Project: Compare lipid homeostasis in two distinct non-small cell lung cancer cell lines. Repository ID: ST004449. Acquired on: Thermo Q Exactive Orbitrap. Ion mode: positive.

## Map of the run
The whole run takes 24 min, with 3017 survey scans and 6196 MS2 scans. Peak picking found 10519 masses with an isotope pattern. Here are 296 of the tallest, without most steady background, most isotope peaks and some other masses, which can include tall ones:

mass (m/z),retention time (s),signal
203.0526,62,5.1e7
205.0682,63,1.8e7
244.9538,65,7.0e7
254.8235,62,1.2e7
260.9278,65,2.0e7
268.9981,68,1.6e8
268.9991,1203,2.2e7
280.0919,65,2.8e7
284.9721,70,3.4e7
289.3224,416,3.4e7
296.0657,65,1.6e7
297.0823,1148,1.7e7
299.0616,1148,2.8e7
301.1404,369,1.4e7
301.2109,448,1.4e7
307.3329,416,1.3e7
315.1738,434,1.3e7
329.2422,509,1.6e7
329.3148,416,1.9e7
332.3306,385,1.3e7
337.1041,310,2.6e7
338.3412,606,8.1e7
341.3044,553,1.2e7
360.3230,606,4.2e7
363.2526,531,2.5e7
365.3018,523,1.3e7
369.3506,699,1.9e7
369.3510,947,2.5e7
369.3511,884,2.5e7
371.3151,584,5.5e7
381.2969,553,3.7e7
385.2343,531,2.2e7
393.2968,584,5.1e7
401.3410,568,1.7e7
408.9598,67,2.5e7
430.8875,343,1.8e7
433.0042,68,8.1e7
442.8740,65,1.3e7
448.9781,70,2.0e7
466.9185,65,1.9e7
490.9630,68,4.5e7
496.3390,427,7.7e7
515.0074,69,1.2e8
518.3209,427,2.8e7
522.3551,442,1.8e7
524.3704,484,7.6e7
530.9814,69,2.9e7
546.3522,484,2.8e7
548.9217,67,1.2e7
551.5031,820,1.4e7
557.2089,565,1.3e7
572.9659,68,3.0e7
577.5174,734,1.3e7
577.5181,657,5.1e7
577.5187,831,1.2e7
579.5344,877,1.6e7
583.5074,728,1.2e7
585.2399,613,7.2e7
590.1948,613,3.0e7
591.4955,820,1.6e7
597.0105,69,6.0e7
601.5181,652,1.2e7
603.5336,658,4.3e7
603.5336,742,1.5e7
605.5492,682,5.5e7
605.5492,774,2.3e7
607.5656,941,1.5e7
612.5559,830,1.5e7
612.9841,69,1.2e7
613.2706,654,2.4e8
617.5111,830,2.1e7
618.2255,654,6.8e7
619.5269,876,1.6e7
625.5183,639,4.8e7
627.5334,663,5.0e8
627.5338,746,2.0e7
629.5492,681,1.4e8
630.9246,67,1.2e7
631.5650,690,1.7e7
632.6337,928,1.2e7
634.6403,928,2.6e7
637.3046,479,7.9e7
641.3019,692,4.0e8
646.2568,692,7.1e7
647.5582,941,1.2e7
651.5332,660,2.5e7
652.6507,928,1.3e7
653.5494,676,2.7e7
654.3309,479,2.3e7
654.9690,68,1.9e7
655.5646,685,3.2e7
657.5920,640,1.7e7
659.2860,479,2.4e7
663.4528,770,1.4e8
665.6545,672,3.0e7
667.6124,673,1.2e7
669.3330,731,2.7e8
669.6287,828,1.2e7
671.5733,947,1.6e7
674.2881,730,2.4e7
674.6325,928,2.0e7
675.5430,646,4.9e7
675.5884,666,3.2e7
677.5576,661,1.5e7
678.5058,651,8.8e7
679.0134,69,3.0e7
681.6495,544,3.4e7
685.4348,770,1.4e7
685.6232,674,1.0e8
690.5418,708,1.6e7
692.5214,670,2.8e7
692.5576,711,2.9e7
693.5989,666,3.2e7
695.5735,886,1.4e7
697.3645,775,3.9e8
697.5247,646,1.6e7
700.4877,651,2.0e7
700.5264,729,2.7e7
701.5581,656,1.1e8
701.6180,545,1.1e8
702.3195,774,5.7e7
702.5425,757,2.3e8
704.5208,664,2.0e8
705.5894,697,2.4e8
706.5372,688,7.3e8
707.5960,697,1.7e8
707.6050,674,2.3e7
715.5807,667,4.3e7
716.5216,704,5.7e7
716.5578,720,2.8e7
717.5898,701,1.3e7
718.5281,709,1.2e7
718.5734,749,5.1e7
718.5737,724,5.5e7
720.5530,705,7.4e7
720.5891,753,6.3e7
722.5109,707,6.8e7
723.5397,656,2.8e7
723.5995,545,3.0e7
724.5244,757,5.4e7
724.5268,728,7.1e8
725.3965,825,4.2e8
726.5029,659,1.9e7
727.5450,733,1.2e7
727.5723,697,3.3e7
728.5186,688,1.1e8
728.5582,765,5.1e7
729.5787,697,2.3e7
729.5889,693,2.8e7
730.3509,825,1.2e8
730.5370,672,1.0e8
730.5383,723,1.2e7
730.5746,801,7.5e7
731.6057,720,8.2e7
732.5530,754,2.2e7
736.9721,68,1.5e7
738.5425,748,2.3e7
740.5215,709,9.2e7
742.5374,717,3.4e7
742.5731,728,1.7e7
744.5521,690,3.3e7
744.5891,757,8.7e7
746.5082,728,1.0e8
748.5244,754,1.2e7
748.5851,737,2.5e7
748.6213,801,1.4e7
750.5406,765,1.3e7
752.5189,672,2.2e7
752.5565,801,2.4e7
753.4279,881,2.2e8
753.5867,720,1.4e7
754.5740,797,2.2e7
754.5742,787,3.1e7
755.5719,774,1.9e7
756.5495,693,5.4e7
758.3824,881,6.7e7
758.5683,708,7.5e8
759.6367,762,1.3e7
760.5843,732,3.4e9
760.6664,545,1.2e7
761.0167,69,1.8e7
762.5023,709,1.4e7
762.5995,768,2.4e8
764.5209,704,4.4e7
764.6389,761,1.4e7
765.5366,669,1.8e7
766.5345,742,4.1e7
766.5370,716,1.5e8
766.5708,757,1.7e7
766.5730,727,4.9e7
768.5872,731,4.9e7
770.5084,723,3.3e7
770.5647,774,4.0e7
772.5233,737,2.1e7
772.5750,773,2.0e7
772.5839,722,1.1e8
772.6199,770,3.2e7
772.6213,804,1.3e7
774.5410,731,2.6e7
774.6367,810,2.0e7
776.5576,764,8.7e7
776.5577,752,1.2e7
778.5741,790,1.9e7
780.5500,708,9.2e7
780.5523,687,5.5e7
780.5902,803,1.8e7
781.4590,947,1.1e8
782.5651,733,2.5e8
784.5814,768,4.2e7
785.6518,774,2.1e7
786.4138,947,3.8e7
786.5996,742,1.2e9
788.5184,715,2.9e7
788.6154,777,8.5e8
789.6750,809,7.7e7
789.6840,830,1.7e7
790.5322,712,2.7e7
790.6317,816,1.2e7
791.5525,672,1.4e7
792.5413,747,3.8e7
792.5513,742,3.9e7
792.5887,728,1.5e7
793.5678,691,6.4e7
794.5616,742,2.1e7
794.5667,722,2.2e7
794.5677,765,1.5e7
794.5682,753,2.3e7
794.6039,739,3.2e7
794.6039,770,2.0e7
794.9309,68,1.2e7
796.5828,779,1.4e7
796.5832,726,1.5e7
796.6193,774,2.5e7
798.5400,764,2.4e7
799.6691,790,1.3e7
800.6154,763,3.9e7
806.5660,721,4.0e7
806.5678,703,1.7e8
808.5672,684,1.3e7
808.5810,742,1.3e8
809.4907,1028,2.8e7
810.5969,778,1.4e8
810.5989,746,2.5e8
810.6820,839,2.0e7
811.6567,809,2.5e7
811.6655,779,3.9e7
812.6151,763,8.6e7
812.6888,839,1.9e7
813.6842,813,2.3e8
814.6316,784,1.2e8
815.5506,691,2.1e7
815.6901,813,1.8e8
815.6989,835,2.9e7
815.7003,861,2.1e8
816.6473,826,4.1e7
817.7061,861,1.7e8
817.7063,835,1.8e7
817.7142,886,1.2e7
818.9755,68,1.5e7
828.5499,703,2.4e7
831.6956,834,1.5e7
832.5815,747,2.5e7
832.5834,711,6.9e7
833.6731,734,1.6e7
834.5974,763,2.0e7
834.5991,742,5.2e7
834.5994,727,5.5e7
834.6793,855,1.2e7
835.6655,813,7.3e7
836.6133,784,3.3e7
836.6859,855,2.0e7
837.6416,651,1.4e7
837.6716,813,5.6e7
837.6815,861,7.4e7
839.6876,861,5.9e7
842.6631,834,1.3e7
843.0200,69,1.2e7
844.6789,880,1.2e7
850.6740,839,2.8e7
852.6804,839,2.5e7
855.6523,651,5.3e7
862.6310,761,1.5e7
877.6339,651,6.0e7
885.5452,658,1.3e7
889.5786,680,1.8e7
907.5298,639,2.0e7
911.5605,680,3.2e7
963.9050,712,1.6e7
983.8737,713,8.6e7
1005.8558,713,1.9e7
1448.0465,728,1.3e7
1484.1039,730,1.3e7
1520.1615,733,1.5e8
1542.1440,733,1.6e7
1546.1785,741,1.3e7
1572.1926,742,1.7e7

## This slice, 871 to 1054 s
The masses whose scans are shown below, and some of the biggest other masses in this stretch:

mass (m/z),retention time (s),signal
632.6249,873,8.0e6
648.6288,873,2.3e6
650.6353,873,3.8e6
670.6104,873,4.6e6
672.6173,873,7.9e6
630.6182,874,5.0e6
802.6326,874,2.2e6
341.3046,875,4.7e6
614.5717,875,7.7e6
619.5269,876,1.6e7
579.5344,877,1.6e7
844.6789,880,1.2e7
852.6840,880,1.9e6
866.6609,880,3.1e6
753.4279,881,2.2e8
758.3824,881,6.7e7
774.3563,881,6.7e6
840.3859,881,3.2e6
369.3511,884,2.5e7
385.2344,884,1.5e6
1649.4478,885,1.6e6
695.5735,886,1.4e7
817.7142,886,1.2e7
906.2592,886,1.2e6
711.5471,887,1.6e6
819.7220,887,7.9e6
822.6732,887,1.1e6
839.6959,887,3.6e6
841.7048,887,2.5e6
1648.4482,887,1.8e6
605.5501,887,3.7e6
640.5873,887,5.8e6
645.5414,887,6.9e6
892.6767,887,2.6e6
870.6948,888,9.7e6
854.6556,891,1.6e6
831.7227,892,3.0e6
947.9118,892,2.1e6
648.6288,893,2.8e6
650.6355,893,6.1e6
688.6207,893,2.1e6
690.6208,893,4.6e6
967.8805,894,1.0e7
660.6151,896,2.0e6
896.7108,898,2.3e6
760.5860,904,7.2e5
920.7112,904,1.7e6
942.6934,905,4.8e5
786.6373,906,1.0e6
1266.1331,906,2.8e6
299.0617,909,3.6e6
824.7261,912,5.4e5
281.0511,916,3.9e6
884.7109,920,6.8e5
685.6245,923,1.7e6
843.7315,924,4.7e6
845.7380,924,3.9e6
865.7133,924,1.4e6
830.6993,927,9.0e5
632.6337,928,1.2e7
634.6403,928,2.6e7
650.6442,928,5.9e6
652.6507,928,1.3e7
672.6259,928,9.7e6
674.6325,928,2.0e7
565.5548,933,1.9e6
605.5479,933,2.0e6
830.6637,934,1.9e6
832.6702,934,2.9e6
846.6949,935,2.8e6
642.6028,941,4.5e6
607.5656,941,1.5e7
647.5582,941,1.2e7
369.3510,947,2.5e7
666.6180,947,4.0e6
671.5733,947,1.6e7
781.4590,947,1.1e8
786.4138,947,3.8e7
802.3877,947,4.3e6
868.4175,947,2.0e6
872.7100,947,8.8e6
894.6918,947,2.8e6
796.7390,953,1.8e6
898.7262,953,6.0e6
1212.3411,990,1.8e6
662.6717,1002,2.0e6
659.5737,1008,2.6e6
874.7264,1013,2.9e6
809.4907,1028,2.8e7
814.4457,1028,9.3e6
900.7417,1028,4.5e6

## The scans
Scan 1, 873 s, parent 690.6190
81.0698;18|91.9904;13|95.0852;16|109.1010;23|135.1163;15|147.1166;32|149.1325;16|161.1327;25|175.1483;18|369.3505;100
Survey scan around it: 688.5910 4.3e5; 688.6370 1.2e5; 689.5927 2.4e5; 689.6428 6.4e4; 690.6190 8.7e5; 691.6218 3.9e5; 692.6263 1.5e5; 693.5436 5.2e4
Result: Level 3: CE 20:4 | C47H76O2 | [M+NH4]+.
Fragment ions: 81.0698 = C6H9+; 95.0852 = C7H11+; 109.1010 = C8H13+; 135.1163 = C10H15+; 147.1166 = C11H15+; 149.1325 = C11H17+; 161.1327 = C12H17+; 175.1483 = C13H19+; 369.3505 = C27H45+

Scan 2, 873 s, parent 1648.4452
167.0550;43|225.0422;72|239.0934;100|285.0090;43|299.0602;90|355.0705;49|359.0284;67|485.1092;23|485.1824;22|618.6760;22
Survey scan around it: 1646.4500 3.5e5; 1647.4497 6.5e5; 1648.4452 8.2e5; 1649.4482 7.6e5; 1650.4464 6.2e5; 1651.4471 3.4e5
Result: Reads as siloxane background ion. Confidence 0.95.

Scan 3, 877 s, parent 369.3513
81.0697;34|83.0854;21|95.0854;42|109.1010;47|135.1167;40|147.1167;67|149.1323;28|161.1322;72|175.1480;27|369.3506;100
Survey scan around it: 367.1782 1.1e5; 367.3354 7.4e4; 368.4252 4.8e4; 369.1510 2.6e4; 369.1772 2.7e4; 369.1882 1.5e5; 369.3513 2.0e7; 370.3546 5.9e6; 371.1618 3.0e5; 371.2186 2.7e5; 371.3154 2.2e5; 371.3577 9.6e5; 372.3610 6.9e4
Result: Composition C27H45+; not identified further. Confidence 1.00.
Fragment ions: 81.0697 = C6H9+; 83.0854 = C6H11+; 95.0854 = C7H11+; 109.1010 = C8H13+; 135.1167 = C10H15+; 147.1167 = C11H15+; 149.1323 = C11H17+; 161.1322 = C12H17+; 175.1480 = C13H19+; 369.3506 = C27H45+ (precursor)

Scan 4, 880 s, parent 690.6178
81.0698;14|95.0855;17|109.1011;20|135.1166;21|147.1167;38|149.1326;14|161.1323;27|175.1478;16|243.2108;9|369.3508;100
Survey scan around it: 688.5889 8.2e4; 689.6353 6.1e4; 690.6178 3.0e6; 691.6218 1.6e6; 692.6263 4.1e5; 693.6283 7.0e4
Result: [M+NH4]+ of CE 20:4, C47H76O2 (rule-based lipid annotation).
Fragment ions: 81.0698 = C6H9+; 95.0855 = C7H11+; 109.1011 = C8H13+; 135.1166 = C10H15+; 147.1167 = C11H15+; 149.1326 = C11H17+; 161.1323 = C12H17+; 175.1478 = C13H19+; 243.2108 = C18H27+; 369.3508 = C27H45+

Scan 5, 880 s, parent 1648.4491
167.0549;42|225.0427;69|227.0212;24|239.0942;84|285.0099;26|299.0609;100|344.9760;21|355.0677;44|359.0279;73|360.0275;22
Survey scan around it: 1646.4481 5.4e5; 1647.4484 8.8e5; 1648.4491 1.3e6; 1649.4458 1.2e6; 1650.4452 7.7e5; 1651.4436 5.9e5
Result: Reads as siloxane background ion. Confidence 0.95.

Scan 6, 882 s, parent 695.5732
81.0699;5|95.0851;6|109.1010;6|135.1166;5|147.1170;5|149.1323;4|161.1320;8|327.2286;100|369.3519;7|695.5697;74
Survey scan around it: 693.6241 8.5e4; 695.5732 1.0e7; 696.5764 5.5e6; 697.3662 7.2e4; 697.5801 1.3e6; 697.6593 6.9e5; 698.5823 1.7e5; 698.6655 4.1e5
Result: Likely the lipid CE 20:4 (C47H76O2, [M+Na]+). Confidence 0.79.
Fragment ions: 81.0699 = C6H9+; 95.0851 = C7H11+; 109.1010 = C8H13+; 135.1166 = C10H15+; 147.1170 = C11H15+; 161.1320 = C12H17+; 327.2286 = C20H32NaO2+; 369.3519 = C27H45+; 695.5697 = C47H76NaO2+ (precursor)

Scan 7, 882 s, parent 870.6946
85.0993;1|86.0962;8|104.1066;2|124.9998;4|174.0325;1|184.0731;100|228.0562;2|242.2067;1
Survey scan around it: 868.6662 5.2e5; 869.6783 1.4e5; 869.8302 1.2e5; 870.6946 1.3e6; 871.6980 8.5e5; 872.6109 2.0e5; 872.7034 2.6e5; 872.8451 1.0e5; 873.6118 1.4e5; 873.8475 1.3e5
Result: PC 42:2, C50H96NO8P, [M+H]+; phosphatidylcholine by its class-specific fragments.
Fragment ions: 86.0962 = C5H12N+; 184.0731 = C5H15NO4P+

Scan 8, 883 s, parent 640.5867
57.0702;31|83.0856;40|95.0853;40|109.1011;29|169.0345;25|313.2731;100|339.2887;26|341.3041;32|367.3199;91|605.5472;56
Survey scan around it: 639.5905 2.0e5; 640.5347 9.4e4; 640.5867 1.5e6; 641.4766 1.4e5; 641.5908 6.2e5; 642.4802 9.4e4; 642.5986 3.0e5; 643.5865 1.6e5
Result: Fragments are those of a diacylglycerol. Mass fits DG 16:0_20:1, C39H74O5, as [M+NH4]+.
Fragment ions: 57.0702 = C4H9+; 83.0856 = C6H11+; 95.0853 = C7H11+; 109.1011 = C8H13+; 313.2731 = C19H37O3+; 339.2887 = C21H39O3+; 341.3041 = C21H41O3+; 367.3199 = C23H43O3+; 605.5472 = C39H73O4+ loss of H2O + NH3

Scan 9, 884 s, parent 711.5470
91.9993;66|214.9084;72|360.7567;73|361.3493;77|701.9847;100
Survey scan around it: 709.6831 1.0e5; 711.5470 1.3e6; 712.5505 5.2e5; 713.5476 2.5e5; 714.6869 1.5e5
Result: Elutes with scan 6, and the two masses fit one molecule, C47H76O2, as [M+Na]+ there and [M+K]+ here. That would make the ion C47H76KO2+.

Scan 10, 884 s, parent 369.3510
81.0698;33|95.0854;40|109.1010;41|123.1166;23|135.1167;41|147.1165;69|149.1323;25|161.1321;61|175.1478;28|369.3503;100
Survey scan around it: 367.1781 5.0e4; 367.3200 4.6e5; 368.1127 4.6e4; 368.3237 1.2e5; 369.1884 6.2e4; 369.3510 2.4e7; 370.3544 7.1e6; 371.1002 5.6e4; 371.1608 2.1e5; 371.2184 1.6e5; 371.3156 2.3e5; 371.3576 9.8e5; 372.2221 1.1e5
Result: Composition C27H45+; not identified further. May be an in-source fragment. Confidence 1.00.
Fragment ions: 81.0698 = C6H9+; 95.0854 = C7H11+; 109.1010 = C8H13+; 123.1166 = C9H15+; 135.1167 = C10H15+; 147.1165 = C11H15+; 149.1323 = C11H17+; 161.1321 = C12H17+; 175.1478 = C13H19+; 369.3503 = C27H45+ (precursor)

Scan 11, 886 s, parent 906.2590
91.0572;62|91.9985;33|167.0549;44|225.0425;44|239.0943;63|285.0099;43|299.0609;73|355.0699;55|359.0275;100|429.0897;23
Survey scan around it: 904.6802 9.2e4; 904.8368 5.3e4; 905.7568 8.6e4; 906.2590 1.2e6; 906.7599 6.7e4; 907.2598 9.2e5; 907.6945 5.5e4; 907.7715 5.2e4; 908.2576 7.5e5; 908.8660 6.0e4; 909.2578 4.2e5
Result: Reads as siloxane background ion. Confidence 0.95.

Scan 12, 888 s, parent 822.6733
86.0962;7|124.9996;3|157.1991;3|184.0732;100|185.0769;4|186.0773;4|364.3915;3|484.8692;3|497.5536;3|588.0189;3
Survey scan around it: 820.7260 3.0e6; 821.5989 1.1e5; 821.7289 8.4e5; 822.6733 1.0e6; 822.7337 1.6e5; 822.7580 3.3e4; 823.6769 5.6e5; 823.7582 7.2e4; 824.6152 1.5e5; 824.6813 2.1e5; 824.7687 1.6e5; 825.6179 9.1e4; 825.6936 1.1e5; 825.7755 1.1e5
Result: Tentative composition C47H94NNaO6P+. This ion alone may not settle the call. Confidence 0.70.
Fragment ions: 86.0962 = C5H12N+

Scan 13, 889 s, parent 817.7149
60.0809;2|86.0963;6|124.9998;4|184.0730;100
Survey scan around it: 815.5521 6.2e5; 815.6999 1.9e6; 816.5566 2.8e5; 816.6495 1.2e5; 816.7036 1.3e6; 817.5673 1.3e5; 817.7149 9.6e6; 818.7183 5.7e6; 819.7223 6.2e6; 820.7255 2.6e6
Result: C47H98N2O6P+; most likely C47H97N2O6P as [M+H]+. No structure assigned. Confidence 0.89. Class: Sphingolipids.
Fragment ions: 86.0963 = C5H12N+; 184.0730 = C5H15NO4P+

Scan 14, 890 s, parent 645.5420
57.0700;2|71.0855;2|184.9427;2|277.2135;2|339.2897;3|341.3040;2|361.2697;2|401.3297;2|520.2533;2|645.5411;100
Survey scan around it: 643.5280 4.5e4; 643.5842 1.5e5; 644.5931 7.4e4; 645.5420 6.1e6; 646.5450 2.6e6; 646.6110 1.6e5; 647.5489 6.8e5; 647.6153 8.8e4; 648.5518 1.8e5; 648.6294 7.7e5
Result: Comes out with scan 8, and together they fit one molecule, C39H74O5, as [M+NH4]+ there and [M+Na]+ here. The ion is then C39H74NaO5+.
Fragment ions: 57.0700 = C4H9+; 71.0855 = C5H11+; 277.2135 = C16H30NaO2+; 339.2897 = C21H39O3+; 341.3040 = C21H41O3+; 361.2697 = C21H38NaO3+; 645.5411 = C39H74NaO5+ (precursor)

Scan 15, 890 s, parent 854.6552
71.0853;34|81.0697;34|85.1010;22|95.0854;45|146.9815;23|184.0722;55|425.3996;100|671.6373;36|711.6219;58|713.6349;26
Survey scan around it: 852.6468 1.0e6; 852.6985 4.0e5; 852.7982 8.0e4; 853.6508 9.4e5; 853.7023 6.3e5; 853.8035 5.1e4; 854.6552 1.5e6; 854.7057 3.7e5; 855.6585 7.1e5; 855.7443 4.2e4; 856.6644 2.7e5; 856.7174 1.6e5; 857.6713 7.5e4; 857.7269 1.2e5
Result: Losses from the precursor: C2H8NO4P to 713.6349. Fragments with one fitting formula: 95.0854 C7H11+, 85.1010 C6H13+, 81.0697 C6H9+, 71.0853 C5H11+. Formula: undetermined. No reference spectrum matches.

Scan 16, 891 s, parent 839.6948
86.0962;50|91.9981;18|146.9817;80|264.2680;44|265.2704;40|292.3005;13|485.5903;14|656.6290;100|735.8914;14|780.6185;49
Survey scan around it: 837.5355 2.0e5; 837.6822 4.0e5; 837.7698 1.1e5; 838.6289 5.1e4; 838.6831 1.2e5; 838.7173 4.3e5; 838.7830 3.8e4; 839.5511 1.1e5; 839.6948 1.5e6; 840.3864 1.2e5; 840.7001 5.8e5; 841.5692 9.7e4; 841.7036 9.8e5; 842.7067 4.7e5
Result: Elutes with scan 13, and together they fit one molecule, C47H97N2O6P, as [M+H]+ there and [M+Na]+ here. Likely the lipid SM 42:0;O2 (C47H97N2O6P, [M+Na]+). This ion alone may not settle the call. Confidence 0.79.
Fragment ions: 86.0962 = C5H12N+; 146.9817 = C2H5NaO4P+; 264.2680 = C18H34N+; 292.3005 = C20H38N+; 656.6290 = C42H83NNaO2+

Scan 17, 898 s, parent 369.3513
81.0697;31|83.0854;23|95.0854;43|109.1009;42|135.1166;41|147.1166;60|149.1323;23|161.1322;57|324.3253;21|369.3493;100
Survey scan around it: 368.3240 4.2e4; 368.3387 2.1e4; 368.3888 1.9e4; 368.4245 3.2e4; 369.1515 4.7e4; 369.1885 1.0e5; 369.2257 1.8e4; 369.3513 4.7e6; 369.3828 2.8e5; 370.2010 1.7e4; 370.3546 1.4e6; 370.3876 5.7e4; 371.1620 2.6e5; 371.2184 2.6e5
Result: Composition C27H45+; not identified further. Confidence 1.00.
Fragment ions: 81.0697 = C6H9+; 83.0854 = C6H11+; 95.0854 = C7H11+; 109.1009 = C8H13+; 135.1166 = C10H15+; 147.1166 = C11H15+; 149.1323 = C11H17+; 161.1322 = C12H17+; 369.3493 = C27H45+ (precursor)

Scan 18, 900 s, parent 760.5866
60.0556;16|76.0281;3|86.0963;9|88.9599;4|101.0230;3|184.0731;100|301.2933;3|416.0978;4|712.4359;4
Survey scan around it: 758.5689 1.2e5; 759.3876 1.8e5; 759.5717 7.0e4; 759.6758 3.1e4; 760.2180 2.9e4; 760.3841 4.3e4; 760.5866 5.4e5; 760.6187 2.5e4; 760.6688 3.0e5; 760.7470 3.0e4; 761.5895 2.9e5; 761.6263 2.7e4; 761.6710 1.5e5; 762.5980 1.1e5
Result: Fragments are those of a phosphatidylcholine. Mass fits PC 34:1, C42H82NO8P, as [M+H]+.
Fragment ions: 86.0963 = C5H12N+; 184.0731 = C5H15NO4P+

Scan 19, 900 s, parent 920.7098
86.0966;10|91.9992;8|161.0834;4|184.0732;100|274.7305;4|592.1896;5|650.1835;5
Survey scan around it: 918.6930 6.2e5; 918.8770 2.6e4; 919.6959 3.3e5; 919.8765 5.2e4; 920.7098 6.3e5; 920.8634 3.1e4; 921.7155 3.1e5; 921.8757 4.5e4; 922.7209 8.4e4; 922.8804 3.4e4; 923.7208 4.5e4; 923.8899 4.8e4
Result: [M+H]+ of PC 46:5, C54H98NO8P (rule-based lipid annotation). Sum composition; the individual chains are not resolved.
Fragment ions: 86.0966 = C5H12N+; 184.0732 = C5H15NO4P+

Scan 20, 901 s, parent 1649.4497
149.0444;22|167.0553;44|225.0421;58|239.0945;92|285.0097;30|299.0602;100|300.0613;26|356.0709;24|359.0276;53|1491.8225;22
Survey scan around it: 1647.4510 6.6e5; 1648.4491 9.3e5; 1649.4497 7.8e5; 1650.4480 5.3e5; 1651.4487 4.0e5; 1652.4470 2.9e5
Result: Reads as siloxane background ion. Confidence 0.95.

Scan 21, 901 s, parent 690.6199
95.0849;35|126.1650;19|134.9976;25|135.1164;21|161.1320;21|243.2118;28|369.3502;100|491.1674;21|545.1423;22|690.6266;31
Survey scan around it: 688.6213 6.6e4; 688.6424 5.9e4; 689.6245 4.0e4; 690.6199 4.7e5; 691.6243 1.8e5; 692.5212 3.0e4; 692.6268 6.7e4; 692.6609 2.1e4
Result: [M+NH4]+ of CE 20:4, C47H76O2 (rule-based lipid annotation).
Fragment ions: 95.0849 = C7H11+; 135.1164 = C10H15+; 161.1320 = C12H17+; 369.3502 = C27H45+

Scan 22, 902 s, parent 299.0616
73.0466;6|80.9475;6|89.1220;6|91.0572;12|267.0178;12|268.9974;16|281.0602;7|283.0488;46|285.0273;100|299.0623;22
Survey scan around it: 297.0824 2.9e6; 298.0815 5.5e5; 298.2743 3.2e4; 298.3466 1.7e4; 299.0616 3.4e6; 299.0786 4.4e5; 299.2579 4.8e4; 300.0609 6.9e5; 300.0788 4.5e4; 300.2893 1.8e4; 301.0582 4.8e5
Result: Formula: undetermined. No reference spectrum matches.

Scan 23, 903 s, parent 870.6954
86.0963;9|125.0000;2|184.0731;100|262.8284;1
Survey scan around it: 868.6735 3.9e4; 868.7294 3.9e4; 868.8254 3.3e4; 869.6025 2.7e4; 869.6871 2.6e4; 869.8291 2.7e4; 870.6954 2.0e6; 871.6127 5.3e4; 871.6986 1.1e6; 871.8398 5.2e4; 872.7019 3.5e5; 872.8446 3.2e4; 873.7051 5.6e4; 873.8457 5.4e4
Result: C50H97NO8P+; most likely C50H96NO8P as [M+H]+. No structure assigned. Confidence 0.98. Class: Glycerophospholipids.
Fragment ions: 86.0963 = C5H12N+; 184.0731 = C5H15NO4P+

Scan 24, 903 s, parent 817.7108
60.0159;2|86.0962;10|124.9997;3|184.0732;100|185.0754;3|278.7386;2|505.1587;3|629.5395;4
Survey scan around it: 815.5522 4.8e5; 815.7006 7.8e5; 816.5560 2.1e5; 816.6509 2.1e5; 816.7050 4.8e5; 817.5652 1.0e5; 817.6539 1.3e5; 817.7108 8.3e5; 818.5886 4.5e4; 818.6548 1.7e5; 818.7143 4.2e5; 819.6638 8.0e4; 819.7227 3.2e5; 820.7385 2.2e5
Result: Elutes with scan 16, and the two masses fit one molecule, C47H97N2O6P, as [M+Na]+ there and [M+H]+ here. Fragments are those of a sphingomyelin. Mass fits SM 42:0;O2, C47H97N2O6P, as [M+H]+.
Fragment ions: 86.0962 = C5H12N+; 184.0732 = C5H15NO4P+

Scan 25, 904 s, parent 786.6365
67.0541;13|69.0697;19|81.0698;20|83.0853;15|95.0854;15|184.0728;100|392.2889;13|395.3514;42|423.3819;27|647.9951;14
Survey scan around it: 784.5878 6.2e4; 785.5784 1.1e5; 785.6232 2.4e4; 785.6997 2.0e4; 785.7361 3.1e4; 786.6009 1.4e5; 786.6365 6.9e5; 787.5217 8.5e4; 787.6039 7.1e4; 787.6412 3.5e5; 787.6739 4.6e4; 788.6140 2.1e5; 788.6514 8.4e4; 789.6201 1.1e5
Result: Tentative composition C45H89NO7P+. Confidence 0.87.
Fragment ions: 67.0541 = C5H7+; 69.0697 = C5H9+; 81.0698 = C6H9+; 83.0853 = C6H11+; 95.0854 = C7H11+; 184.0728 = C5H15NO4P+; 395.3514 = C25H47O3+; 423.3819 = C27H51O3+

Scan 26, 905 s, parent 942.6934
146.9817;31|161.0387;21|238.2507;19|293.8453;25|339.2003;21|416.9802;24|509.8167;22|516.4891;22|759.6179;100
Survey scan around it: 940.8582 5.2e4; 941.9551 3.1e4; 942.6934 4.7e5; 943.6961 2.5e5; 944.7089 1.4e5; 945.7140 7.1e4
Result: Comes out with scan 19, and the two masses fit one molecule, C54H98NO8P, as [M+H]+ there and [M+Na]+ here. Likely the lipid PC 46:5 (C54H98NO8P, [M+Na]+). This ion alone may not settle the call. Confidence 0.87.
Fragment ions: 146.9817 = C2H5NaO4P+

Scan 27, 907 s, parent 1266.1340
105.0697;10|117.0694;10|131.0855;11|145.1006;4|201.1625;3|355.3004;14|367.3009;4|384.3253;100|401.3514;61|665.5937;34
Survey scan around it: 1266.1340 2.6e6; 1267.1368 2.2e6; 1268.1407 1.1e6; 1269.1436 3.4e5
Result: Fragments with one fitting formula: 131.0855 C10H11+, 117.0694 C9H9+, 105.0697 C8H9+. Formula: undetermined. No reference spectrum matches.

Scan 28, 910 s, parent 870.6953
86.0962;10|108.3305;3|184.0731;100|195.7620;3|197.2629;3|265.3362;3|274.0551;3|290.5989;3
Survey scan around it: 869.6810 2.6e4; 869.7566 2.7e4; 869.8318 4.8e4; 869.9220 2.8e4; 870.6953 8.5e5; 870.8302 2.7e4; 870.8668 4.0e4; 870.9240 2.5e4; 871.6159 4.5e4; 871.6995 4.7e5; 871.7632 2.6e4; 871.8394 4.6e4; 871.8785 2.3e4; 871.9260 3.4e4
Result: C50H97NO8P+; most likely C50H96NO8P as [M+H]+. No structure assigned. Confidence 0.88. Class: Glycerophospholipids.
Fragment ions: 86.0962 = C5H12N+; 184.0731 = C5H15NO4P+

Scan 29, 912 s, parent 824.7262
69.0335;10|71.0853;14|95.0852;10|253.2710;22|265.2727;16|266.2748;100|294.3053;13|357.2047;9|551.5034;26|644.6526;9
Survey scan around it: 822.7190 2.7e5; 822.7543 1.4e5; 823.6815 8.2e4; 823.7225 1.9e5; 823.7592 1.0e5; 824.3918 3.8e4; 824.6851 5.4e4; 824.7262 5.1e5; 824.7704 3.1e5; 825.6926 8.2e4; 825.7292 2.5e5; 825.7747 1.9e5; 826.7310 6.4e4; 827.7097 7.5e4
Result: Fragments with one fitting formula: 95.0852 C7H11+, 71.0853 C5H11+, 69.0335 C4H5O+. Formula: undetermined. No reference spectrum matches.

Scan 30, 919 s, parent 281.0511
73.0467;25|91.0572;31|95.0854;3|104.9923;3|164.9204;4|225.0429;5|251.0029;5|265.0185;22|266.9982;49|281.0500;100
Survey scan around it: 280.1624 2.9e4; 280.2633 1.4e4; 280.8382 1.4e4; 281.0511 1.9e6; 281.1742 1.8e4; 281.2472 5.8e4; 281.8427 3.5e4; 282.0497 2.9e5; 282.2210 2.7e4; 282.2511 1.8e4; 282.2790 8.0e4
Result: Reads as siloxane background ion. Confidence 0.95.

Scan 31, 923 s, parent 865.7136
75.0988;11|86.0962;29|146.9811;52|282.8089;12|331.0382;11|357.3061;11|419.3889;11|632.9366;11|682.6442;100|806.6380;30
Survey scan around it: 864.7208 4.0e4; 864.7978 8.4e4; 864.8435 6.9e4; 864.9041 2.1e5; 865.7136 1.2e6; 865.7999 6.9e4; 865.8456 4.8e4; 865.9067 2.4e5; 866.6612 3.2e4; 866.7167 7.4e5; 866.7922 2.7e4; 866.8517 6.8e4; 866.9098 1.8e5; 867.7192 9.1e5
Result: Tentatively the lipid SM 44:1;O2 (C49H99N2O6P, [M+Na]+). Confidence 0.57.
Fragment ions: 86.0962 = C5H12N+; 146.9811 = C2H5NaO4P+; 419.3889 = C28H51O2+; 682.6442 = C44H85NNaO2+; 806.6380 = C46H90NNaO6P+ loss of C3H9N

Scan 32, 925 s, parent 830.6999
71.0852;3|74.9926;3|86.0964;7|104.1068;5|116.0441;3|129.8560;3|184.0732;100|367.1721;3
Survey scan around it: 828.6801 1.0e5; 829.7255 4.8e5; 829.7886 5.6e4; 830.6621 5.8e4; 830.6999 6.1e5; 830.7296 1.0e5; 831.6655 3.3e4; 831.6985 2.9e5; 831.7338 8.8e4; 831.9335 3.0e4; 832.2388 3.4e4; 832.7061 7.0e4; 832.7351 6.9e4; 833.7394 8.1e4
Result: [M+H]+ of PC O-40:1, C48H96NO7P (rule-based lipid annotation).
Fragment ions: 86.0964 = C5H12N+; 104.1068 = C5H14NO+; 184.0732 = C5H15NO4P+

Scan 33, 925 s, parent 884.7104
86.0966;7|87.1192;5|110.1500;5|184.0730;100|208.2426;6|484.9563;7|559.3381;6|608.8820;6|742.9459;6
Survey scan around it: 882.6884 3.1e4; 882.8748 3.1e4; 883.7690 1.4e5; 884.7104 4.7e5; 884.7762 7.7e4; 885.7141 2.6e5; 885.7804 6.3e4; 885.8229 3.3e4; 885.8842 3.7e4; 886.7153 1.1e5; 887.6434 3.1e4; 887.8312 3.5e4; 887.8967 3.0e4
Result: Tentative composition C51H99NO8P+. Confidence 0.65.
Fragment ions: 86.0966 = C5H12N+; 184.0730 = C5H15NO4P+; 559.3381 = C29H52O8P+

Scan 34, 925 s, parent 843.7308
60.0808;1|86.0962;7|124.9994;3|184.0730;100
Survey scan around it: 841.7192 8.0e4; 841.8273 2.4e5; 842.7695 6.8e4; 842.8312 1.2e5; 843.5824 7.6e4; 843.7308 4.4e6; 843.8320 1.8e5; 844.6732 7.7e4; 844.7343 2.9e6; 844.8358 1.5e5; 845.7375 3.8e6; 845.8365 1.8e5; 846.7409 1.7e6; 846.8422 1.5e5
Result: Comes out with scan 31, and the two masses fit one molecule, C49H99N2O6P, as [M+Na]+ there and [M+H]+ here. That would make the ion C49H100N2O6P+.
Fragment ions: 86.0962 = C5H12N+; 184.0730 = C5H15NO4P+

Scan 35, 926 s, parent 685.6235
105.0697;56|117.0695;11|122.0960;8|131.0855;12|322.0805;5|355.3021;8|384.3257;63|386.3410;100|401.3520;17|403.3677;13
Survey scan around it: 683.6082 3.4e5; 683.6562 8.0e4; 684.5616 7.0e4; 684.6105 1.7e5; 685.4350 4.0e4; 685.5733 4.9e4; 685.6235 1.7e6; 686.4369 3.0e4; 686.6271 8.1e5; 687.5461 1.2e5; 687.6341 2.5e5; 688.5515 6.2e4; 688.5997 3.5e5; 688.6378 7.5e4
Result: Tentative composition C44H81N2O3+. Confidence 0.67.
Fragment ions: 105.0697 = C8H9+; 117.0695 = C9H9+; 122.0960 = C8H12N+; 131.0855 = C10H11+; 384.3257 = C26H42NO+; 386.3410 = C26H44NO+; 401.3520 = C26H45N2O+; 403.3677 = C26H47N2O+
Chance of each structure for C44H80N2O3 [M+H]+: CCCCCCCCCCCCCCCCCC(=O)NCc1cccc(CNC(=O)CCCCCCCCCCC(O)CCCCCC)c1, p=0.15; CCCCCCCCCCCCCCCCCC(=O)NCc1ccc(CNC(=O)CCCCCCCCCCC(O)CCCCCC)cc1 (in silico), p=0.04; other, p=0.81

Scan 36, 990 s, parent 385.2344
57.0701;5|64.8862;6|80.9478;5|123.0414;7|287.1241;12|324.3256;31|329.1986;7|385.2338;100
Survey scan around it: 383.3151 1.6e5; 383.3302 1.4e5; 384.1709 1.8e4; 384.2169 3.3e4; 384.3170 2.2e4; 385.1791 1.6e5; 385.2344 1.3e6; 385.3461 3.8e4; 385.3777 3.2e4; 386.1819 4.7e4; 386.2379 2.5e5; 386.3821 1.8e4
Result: Tentative composition C22H34NaO4+. This scan alone may not settle the call.

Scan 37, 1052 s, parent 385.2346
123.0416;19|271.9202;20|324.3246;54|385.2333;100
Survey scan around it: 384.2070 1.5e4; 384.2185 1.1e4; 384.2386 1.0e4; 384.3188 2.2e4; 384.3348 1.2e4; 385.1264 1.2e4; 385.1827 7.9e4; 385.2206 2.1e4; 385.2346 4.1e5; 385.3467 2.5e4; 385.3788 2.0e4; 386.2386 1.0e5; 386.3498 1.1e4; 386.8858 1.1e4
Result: Tentative composition C22H34NaO4+. This scan alone may not settle the call.

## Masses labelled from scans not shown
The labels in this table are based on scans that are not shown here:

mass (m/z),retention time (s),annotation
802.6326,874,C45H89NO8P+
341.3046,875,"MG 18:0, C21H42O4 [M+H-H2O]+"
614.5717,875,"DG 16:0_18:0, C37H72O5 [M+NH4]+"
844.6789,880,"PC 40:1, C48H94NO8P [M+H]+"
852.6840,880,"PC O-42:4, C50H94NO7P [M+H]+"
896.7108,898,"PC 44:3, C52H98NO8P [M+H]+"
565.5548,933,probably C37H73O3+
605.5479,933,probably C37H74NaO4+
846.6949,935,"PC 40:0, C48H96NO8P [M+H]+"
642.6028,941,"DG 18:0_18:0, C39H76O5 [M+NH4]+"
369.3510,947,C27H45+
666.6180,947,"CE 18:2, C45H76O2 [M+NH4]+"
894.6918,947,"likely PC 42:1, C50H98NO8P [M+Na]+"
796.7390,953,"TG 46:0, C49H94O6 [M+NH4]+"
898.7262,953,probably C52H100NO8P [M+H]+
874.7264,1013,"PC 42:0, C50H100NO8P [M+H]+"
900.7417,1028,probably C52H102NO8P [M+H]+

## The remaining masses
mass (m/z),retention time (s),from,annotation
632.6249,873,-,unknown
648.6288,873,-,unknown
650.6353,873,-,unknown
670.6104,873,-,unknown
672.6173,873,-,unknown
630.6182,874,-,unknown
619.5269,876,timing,probably [M+Na]+ of the molecule that gives 614.5717 (DG 16:0_18:0)
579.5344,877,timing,probably [M+H-H2O]+ of the molecule that gives 614.5717 (DG 16:0_18:0)
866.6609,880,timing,probably [M+Na]+ of the molecule that gives 844.6789 (PC 40:1)
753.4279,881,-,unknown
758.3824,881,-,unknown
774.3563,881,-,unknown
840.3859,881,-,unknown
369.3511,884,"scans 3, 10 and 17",C27H45+
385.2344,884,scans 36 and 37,tentatively C22H34NaO4+
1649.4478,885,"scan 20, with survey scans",probably an isotope peak of 1648.4482
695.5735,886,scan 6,"likely CE 20:4, C47H76O2 [M+Na]+"
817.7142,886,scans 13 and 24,"SM 42:0;O2, C47H97N2O6P [M+H]+"
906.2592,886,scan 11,probably a siloxane background ion
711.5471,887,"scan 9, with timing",probably [M+K]+ of the molecule that gives 695.5735 (likely CE 20:4)
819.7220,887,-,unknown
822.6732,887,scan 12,tentatively C47H94NNaO6P+
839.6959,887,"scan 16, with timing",probably [M+Na]+ of the molecule that gives 817.7142 (SM 42:0;O2)
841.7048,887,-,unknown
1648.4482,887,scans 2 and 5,probably a siloxane background ion
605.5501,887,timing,probably [M+H-H2O]+ of the molecule that gives 640.5873 (DG 16:0_20:1)
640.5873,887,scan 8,"DG 16:0_20:1, C39H74O5 [M+NH4]+"
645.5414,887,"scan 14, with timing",probably [M+Na]+ of the molecule that gives 640.5873 (DG 16:0_20:1)
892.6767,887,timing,probably [M+Na]+ of the molecule that gives 870.6948 (PC 42:2)
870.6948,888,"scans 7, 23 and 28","PC 42:2, C50H96NO8P [M+H]+"
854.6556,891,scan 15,unknown
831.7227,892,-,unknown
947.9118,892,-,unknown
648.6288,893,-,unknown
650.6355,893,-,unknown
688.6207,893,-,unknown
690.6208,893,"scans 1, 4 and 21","CE 20:4, C47H76O2 [M+NH4]+"
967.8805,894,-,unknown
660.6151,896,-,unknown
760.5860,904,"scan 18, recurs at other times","PC 34:1, C42H82NO8P [M+H]+ (perhaps background, or a peak's tail)"
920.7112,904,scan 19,"PC 46:5, C54H98NO8P [M+H]+"
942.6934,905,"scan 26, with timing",probably [M+Na]+ of the molecule that gives 920.7112 (PC 46:5)
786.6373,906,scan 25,tentatively C45H89NO7P+
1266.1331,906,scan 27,unknown
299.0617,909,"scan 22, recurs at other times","unknown (perhaps background, or a peak's tail)"
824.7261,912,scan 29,unknown
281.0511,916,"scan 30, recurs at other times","probably a siloxane background ion (perhaps background, or a peak's tail)"
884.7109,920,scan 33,tentatively C51H99NO8P+
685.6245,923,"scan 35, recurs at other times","tentatively C44H81N2O3+ (perhaps background, or a peak's tail)"
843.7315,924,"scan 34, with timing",probably [M+H]+ of the molecule that gives 865.7133 (tentatively SM 44:1;O2)
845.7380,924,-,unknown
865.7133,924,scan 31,"tentatively SM 44:1;O2, C49H99N2O6P [M+Na]+"
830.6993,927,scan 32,"PC O-40:1, C48H96NO7P [M+H]+"
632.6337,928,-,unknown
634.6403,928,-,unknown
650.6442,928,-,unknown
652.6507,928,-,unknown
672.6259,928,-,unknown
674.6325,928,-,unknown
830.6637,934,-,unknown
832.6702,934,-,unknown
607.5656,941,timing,probably [M+H-H2O]+ of the molecule that gives 642.6028 (DG 18:0_18:0)
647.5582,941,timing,probably [M+Na]+ of the molecule that gives 642.6028 (DG 18:0_18:0)
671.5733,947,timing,probably [M+Na]+ of the molecule that gives 666.6180 (CE 18:2)
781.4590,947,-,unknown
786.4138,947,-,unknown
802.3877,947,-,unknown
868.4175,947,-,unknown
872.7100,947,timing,probably [M+H]+ of the molecule that gives 894.6918 (likely PC 42:1)
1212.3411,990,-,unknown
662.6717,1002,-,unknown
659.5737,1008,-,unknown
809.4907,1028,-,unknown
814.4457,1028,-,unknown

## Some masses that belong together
- At 875 s, 3 masses probably come from one molecule, DG 16:0_18:0 (C37H72O5): 614.5717 [M+NH4]+, 619.5269 [M+Na]+ and 579.5344 [M+H-H2O]+.
- At 880 s, 2 masses probably come from one molecule, PC 40:1 (C48H94NO8P): 844.6789 [M+H]+ and 866.6609 [M+Na]+.
- At 886 s, 2 masses probably come from one molecule, likely CE 20:4 (C47H76O2): 695.5735 [M+Na]+ and 711.5471 [M+K]+.
- At 886 s, 2 masses probably come from one molecule, SM 42:0;O2 (C47H97N2O6P): 817.7142 [M+H]+ and 839.6959 [M+Na]+.
- At 887 s, 3 masses probably come from one molecule, DG 16:0_20:1 (C39H74O5): 640.5873 [M+NH4]+, 645.5414 [M+Na]+ and 605.5501 [M+H-H2O]+.
- At 888 s, 2 masses probably come from one molecule, PC 42:2 (C50H96NO8P): 870.6948 [M+H]+ and 892.6767 [M+Na]+.
- At 904 s, 2 masses probably come from one molecule, PC 46:5 (C54H98NO8P): 920.7112 [M+H]+ and 942.6934 [M+Na]+.
- At 924 s, 2 masses probably come from one molecule, tentatively SM 44:1;O2 (C49H99N2O6P): 865.7133 [M+Na]+ and 843.7315 [M+H]+.
- At 941 s, 3 masses probably come from one molecule, DG 18:0_18:0 (C39H76O5): 642.6028 [M+NH4]+, 647.5582 [M+Na]+ and 607.5656 [M+H-H2O]+.
- At 947 s, 2 masses probably come from one molecule, CE 18:2 (C45H76O2): 666.6180 [M+NH4]+ and 671.5733 [M+Na]+.
- At 947 s, 2 masses probably come from one molecule, likely PC 42:1 (C50H98NO8P): 894.6918 [M+Na]+ and 872.7100 [M+H]+.